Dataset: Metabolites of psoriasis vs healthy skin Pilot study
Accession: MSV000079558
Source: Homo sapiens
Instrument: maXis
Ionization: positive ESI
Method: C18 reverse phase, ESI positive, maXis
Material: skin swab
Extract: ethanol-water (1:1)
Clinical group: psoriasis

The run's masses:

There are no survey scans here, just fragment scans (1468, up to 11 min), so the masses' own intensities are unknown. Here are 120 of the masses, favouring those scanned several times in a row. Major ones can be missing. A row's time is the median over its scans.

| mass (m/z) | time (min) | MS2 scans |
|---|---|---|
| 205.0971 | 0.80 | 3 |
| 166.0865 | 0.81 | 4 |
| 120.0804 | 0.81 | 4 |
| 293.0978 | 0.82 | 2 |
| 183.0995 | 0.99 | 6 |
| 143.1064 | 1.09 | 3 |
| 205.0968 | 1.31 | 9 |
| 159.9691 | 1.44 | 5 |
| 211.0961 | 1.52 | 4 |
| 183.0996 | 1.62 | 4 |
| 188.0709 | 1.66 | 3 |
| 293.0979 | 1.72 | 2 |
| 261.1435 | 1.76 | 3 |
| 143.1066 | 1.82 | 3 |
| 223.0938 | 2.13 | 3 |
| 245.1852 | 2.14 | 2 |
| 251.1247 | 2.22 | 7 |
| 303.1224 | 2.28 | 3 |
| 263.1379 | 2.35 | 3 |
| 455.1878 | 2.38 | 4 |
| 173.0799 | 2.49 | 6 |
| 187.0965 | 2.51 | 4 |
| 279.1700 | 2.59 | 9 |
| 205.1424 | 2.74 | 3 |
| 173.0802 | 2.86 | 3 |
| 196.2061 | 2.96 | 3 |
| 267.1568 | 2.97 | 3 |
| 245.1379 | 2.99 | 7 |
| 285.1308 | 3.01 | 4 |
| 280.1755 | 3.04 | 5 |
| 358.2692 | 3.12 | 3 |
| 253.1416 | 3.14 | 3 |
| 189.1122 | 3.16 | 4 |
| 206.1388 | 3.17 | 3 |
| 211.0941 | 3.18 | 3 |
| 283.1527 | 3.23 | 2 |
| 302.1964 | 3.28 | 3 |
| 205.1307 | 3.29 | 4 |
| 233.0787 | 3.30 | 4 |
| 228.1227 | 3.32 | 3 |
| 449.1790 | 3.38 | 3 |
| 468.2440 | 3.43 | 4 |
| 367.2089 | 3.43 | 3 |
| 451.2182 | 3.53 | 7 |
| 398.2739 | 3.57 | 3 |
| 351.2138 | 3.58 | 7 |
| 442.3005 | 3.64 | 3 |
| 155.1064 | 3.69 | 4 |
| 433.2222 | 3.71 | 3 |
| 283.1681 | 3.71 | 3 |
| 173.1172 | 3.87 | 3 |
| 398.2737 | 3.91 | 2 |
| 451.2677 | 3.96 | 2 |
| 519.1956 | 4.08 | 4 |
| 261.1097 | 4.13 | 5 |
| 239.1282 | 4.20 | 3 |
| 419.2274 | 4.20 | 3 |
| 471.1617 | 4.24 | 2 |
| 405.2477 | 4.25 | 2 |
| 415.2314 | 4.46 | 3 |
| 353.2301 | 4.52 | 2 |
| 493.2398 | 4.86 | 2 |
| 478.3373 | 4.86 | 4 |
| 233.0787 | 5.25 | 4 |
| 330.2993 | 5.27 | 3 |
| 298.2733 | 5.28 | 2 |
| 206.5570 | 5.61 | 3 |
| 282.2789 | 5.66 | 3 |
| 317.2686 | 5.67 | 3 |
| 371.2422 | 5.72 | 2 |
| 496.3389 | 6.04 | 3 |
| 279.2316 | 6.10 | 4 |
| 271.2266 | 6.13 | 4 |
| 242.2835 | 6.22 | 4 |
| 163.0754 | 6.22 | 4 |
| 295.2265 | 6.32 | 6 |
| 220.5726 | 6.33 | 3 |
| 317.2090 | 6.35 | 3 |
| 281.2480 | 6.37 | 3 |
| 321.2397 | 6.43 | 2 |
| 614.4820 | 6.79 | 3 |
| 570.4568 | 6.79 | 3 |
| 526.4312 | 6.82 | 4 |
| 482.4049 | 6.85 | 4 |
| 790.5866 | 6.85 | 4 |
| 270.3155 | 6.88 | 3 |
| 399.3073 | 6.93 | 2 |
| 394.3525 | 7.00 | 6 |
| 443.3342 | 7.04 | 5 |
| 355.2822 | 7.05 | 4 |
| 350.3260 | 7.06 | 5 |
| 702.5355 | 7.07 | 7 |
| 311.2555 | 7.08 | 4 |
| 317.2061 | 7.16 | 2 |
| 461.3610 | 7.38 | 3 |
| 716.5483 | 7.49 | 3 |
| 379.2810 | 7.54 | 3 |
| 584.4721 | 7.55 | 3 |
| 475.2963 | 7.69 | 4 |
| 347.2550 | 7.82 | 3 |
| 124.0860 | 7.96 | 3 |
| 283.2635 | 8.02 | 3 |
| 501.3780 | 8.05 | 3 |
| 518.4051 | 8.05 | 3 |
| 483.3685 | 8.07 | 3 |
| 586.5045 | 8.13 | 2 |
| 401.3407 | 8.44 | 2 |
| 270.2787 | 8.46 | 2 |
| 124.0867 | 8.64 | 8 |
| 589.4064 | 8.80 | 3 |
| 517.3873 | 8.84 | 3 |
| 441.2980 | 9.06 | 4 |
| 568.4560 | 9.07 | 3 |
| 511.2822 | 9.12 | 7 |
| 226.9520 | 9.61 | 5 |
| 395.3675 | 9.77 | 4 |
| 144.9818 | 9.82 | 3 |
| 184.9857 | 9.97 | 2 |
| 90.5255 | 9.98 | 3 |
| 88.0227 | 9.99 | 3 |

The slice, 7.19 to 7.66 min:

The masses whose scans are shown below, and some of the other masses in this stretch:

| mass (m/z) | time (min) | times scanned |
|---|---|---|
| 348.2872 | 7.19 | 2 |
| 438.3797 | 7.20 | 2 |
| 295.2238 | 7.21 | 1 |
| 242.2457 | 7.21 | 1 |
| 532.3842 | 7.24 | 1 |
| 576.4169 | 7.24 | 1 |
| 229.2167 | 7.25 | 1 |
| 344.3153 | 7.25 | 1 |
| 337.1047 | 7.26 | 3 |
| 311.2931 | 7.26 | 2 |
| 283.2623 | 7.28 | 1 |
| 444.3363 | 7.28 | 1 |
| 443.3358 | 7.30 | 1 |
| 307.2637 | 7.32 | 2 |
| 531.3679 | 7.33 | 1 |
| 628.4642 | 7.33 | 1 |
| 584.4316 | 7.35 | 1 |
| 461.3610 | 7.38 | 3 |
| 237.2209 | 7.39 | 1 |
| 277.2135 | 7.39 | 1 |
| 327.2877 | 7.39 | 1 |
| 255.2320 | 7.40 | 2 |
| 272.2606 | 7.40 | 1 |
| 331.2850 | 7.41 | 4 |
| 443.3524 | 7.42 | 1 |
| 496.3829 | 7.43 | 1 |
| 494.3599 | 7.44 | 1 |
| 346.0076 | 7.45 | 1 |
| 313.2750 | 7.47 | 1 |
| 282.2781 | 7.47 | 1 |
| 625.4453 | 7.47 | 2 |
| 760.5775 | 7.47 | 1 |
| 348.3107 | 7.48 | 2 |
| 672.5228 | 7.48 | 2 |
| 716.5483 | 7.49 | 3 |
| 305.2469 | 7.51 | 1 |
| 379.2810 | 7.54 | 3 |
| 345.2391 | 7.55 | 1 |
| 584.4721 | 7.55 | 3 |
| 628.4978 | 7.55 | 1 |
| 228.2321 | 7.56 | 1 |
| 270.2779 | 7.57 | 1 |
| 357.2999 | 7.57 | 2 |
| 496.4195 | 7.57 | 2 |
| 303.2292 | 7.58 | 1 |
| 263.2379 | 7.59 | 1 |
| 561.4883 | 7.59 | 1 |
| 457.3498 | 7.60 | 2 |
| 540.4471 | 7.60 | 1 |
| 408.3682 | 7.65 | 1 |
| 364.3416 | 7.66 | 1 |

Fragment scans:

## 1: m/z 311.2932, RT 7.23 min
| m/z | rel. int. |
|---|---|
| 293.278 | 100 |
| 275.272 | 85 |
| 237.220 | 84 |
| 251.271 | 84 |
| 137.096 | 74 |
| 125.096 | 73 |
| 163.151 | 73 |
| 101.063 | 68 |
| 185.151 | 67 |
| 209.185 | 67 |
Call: Tentative composition C20H39O2+. This scan alone may not settle the call. Some main peaks are unassigned, so the spectrum may be mixed.

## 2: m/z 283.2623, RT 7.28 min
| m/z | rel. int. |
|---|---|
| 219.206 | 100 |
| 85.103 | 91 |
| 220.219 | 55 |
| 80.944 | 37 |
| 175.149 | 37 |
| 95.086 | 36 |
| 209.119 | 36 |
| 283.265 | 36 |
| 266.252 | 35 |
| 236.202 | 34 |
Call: Tentative composition C18H35O2+. This scan alone may not settle the call. Some main peaks are unassigned, so the spectrum may be mixed.

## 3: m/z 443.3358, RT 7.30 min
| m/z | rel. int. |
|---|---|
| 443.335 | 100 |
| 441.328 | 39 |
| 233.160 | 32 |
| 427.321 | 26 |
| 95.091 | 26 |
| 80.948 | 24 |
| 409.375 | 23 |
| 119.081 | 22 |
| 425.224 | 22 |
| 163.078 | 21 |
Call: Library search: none. Formula: undetermined. By mass alone: 119.081 C4H11N2O2+.

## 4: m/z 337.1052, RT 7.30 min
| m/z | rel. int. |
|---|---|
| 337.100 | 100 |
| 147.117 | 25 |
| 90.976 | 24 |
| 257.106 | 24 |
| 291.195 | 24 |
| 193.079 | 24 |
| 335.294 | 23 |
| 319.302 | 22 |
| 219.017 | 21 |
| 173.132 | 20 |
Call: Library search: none. Formula: undetermined. By mass alone: 147.117 C11H15+.

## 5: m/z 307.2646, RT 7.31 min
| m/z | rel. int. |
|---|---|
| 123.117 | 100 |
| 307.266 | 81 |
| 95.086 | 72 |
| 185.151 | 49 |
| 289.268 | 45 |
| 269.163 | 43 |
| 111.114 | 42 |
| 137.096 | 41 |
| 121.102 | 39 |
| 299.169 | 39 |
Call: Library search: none. Formula: undetermined. By mass alone: 137.096 C9H13O+, 123.117 C9H15+, 121.102 C9H13+, 95.086 C7H11+.

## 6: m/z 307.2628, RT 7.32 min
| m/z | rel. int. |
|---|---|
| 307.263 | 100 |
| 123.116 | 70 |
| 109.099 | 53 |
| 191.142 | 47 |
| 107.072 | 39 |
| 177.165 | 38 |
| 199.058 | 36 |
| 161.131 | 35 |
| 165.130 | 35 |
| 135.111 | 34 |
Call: A weak lead: FA 18:3 ethyl ester, C20H34O2, [M+H]+. Some main peaks are unassigned, so the spectrum may be mixed.

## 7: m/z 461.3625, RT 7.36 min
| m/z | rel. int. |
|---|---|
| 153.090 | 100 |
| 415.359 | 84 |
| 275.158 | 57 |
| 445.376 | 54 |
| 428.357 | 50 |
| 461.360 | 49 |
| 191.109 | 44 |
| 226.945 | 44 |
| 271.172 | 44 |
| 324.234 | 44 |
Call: Tentative composition C29H49O4+. Some main peaks are unassigned, so the spectrum may be mixed.

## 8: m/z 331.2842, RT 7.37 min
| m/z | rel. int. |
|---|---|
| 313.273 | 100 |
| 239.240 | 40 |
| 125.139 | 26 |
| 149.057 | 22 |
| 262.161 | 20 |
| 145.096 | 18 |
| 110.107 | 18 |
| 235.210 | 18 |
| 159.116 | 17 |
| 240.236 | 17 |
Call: A weak lead: MG 16:0, C19H38O4, [M+H]+. Some main peaks are unassigned, so the spectrum may be mixed.

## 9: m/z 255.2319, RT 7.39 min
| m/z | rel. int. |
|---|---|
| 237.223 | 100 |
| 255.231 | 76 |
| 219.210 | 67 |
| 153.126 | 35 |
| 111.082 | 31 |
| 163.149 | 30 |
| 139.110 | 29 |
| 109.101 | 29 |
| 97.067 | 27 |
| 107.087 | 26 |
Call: The ion is C16H31O2+.

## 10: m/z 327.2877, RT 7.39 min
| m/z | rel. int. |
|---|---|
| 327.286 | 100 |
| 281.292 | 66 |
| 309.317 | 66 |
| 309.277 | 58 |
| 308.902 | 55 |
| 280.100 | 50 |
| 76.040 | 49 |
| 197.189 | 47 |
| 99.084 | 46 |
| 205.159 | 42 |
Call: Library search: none. Formula: undetermined. Precursor loses H2O to 309.277. By mass alone: 76.040 C2H6NO2+.

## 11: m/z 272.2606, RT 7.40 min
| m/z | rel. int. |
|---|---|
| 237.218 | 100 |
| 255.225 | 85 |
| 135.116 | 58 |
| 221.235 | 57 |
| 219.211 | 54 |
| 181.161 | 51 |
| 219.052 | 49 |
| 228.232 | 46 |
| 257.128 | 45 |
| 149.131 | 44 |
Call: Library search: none. Formula: undetermined.

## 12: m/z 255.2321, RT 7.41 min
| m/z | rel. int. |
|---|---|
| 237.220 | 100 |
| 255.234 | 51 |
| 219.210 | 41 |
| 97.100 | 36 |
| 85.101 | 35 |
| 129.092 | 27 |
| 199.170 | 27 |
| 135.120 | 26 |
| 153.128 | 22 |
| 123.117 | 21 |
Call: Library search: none. Formula: undetermined. Precursor loses 2 H2O to 219.210, C4H8 to 199.170. By mass alone: 153.128 C10H17O+, 123.117 C9H15+, 85.101 C6H13+.

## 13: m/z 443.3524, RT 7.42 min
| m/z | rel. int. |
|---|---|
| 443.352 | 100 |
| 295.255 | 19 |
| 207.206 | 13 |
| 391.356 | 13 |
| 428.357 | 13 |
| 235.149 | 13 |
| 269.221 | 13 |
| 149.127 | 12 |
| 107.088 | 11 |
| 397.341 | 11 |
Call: Tentative composition C29H47O3+.

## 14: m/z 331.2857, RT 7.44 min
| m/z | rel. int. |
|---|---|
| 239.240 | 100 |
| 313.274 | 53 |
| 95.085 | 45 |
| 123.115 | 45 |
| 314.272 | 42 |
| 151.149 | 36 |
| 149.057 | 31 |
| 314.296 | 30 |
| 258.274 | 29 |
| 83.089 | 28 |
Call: The ion is C19H39O4+. Some main peaks are unassigned, so the spectrum may be mixed.

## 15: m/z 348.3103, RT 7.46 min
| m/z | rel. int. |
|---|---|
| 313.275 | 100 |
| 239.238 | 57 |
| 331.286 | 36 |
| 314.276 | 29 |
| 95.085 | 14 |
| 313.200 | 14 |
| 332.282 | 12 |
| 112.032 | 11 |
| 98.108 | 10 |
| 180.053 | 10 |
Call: Elutes with scan 8, and the two masses fit one molecule, C19H38O4, as [M+H]+ there and [M+NH4]+ here. A weak lead: MG 16:0, C19H38O4, [M+NH4]+. This scan alone may not settle the call.
Annotated peaks:
  m/z 95.085 C7H11+
  m/z 239.238 C16H31O+
  m/z 313.275 C19H37O3+ loss of H2O + NH3
  m/z 331.286 C19H39O4+ loss of NH3

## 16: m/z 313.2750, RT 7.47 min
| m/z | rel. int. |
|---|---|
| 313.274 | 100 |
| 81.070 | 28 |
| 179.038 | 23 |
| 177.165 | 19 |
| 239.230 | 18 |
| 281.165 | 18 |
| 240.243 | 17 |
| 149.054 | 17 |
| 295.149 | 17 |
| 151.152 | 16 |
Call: Tentative composition C19H37O3+. This scan alone may not settle the call.

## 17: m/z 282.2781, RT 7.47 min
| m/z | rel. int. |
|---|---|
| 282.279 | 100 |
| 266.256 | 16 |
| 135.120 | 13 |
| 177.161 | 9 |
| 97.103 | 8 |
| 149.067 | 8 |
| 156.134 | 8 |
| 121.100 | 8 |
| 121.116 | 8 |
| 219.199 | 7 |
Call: Tentative composition C18H36NO+. This scan alone may not settle the call.

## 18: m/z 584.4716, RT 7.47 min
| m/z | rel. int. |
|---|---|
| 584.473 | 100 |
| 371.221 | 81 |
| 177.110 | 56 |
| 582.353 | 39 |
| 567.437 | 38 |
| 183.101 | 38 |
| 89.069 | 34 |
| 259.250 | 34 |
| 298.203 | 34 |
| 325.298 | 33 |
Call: Tentative composition C30H66NO9+. This scan alone may not settle the call.

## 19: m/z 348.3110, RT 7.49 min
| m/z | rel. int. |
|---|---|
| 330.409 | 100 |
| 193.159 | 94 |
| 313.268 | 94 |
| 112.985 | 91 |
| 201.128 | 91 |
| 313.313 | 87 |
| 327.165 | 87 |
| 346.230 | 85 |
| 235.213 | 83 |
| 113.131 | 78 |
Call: Appears at about the same time as scan 8, and together they fit one molecule, C19H38O4, as [M+H]+ there and [M+NH4]+ here. That would make the ion C19H42NO4+.

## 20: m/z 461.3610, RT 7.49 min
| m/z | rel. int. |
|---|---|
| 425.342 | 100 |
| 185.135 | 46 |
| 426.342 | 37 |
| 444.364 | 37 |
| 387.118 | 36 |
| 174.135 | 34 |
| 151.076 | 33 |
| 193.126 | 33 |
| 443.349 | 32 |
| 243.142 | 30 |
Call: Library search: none. Formula: undetermined. Precursor loses H2O to 443.349. By mass alone: 174.135 C6H16N5O+, 151.076 C9H11O2+.

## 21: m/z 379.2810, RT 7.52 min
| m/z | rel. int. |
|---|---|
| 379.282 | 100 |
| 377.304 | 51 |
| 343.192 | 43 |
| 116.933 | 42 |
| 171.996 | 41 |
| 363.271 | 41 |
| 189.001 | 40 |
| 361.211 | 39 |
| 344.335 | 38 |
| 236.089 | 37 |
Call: The ion is C21H40NaO4+. Another ion of the same compound would help confirm this. Some main peaks are unassigned, so the spectrum may be mixed.

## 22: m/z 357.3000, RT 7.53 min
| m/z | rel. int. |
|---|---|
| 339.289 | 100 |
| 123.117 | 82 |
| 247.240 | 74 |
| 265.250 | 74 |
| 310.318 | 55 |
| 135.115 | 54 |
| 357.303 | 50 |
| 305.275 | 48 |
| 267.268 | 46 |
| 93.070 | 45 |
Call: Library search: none. Formula: undetermined. Precursor loses H2O to 339.289. By mass alone: 123.117 C9H15+, 93.070 C7H9+.

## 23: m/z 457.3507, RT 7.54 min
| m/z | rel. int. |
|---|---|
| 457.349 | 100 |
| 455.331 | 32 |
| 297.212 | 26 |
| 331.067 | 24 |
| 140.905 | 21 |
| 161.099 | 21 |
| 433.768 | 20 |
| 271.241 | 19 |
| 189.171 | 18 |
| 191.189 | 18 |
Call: Tentative composition C24H50NaO6+. Another ion of the same compound would help confirm this.

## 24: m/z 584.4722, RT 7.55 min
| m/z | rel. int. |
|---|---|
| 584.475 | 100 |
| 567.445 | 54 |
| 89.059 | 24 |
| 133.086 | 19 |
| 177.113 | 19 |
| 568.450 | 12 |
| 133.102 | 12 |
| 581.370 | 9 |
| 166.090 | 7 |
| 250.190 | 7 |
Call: Tentatively CCCCCCCCCCCCCCOCCOCCOCCOCCOCCOCCOCCOCCO or a related isomer (C30H62O9, [M+NH4]+). This scan alone may not settle the call.
Annotated peaks:
  m/z 89.059 C4H9O2+
  m/z 133.086 C6H13O3+
  m/z 133.102 C10H13+
  m/z 177.113 C8H17O4+
  m/z 567.445 C30H63O9+ loss of NH3
  m/z 584.475 precursor

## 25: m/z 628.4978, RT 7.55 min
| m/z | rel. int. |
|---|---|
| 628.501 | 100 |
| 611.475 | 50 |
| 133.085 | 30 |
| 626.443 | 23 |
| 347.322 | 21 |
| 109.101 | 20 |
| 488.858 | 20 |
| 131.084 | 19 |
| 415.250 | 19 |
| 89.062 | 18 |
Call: Tentative composition C32H70NO10+. This scan alone may not settle the call.

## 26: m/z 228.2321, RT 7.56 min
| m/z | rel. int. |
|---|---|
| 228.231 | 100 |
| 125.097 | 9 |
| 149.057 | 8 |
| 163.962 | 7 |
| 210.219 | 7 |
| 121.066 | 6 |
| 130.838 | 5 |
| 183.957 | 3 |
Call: Tentative composition C14H30NO+. This scan alone may not settle the call.

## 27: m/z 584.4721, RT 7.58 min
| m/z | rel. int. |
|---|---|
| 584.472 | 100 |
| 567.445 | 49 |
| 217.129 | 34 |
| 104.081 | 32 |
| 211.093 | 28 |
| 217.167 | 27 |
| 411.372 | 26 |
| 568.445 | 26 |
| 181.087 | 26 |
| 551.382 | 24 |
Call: Tentative composition C30H66NO9+. This scan alone may not settle the call.

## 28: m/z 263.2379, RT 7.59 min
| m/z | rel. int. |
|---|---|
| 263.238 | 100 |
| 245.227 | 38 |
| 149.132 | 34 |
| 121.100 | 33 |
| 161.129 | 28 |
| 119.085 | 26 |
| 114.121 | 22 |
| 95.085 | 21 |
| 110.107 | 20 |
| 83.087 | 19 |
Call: The ion is C18H31O+.

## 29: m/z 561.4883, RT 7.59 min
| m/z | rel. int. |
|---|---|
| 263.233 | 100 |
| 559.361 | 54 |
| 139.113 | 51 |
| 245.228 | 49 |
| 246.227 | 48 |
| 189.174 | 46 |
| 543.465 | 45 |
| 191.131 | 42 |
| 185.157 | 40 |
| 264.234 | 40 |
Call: Tentative composition C36H65O4+. Some main peaks are unassigned, so the spectrum may be mixed.

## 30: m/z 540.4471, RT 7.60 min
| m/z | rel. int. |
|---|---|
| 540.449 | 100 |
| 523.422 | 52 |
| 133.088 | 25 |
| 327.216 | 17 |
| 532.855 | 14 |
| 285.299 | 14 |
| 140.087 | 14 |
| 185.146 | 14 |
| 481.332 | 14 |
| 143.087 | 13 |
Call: The ion is C28H62NO8+. This scan alone may not settle the call. Some main peaks are unassigned, so the spectrum may be mixed.

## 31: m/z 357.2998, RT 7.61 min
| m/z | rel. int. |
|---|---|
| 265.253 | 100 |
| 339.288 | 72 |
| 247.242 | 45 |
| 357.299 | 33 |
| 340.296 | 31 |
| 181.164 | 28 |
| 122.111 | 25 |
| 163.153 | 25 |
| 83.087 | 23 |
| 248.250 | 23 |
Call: The ion is C21H41O4+. Some main peaks are unassigned, so the spectrum may be mixed.

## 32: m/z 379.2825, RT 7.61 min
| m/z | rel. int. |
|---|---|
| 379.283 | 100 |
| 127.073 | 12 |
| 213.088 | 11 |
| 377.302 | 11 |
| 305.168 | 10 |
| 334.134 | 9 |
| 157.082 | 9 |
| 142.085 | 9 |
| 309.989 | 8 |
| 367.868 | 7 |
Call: The ion is C21H40NaO4+. Another ion of the same compound would help confirm this.

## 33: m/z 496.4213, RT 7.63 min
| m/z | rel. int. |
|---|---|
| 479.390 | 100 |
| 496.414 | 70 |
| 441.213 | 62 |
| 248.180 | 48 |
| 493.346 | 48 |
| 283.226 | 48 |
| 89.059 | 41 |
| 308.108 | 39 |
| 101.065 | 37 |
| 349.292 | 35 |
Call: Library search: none. Formula: undetermined. By mass alone: 89.059 C4H9O2+.

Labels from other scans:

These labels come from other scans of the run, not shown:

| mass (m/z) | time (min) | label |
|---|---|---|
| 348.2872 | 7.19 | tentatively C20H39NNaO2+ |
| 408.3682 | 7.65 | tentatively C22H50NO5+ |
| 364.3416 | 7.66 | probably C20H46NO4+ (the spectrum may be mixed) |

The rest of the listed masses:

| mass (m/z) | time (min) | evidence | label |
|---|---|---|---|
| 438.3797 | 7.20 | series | likely a PEG-type polymer or detergent, one of a series 44.026 Da apart in neutral mass |
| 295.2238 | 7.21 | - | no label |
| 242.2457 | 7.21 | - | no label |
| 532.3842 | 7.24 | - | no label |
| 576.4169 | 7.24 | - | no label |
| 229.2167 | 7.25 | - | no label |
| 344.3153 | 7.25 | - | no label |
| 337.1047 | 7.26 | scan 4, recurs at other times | no label (perhaps background, or a peak's tail) |
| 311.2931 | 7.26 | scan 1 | tentatively C20H39O2+ (the spectrum may be mixed) |
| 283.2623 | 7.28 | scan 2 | tentatively C18H35O2+ (the spectrum may be mixed) |
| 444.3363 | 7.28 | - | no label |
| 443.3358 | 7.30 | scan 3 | no label |
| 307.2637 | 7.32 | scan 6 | tentatively FA 18:3 ethyl ester, C20H34O2 [M+H]+ (the spectrum may be mixed) |
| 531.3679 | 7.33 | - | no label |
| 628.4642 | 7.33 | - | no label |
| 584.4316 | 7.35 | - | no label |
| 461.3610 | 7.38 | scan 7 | tentatively C29H49O4+ (the spectrum may be mixed) |
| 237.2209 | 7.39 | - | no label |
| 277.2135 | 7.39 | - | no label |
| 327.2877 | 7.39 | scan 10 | no label |
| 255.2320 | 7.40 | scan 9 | probably C16H31O2+ |
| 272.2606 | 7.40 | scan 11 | no label |
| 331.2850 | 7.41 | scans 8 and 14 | tentatively MG 16:0, C19H38O4 [M+H]+ (the spectrum may be mixed) |
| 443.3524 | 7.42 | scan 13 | tentatively C29H47O3+ |
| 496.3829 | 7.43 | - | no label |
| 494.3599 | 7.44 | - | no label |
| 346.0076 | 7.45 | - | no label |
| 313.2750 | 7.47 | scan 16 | tentatively C19H37O3+ |
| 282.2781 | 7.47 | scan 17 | tentatively C18H36NO+ |
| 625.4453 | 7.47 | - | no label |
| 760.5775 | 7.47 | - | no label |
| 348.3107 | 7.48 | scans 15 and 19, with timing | probably [M+NH4]+ of the molecule that gives 331.2850 (tentatively MG 16:0) |
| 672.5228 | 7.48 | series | likely a PEG-type polymer or detergent, one of a series 44.026 Da apart in neutral mass |
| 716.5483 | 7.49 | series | likely a PEG-type polymer or detergent, one of a series 44.026 Da apart in neutral mass |
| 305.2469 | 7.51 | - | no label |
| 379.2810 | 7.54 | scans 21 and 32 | probably C21H40NaO4+ (the spectrum may be mixed) |
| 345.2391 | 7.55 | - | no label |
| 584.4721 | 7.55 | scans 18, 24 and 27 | tentatively CCCCCCCCCCCCCCOCCOCCOCCOCCOCCOCCOCCOCCO or an isomer, C30H62O9 [M+NH4]+, usually a lab contaminant |
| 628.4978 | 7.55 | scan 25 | tentatively C32H70NO10+, in a PEG-type series, so probably a contaminant |
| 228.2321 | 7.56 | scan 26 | tentatively C14H30NO+ |
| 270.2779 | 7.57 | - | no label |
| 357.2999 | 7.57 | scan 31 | probably C21H41O4+ (the spectrum may be mixed) |
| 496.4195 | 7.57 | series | likely a PEG-type polymer or detergent, one of a series 44.026 Da apart in neutral mass |
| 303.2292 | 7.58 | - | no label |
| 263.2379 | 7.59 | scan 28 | probably C18H31O+ |
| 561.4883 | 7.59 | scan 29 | tentatively C36H65O4+ (the spectrum may be mixed) |
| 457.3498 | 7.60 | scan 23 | tentatively C24H50NaO6+ |
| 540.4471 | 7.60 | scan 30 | probably C28H62NO8+ (the spectrum may be mixed), in a PEG-type series, so probably a contaminant |

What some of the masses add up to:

- At 7.41 min, 2 masses probably come from one molecule, tentatively MG 16:0 (C19H38O4): 331.2850 [M+H]+ and 348.3107 [M+NH4]+.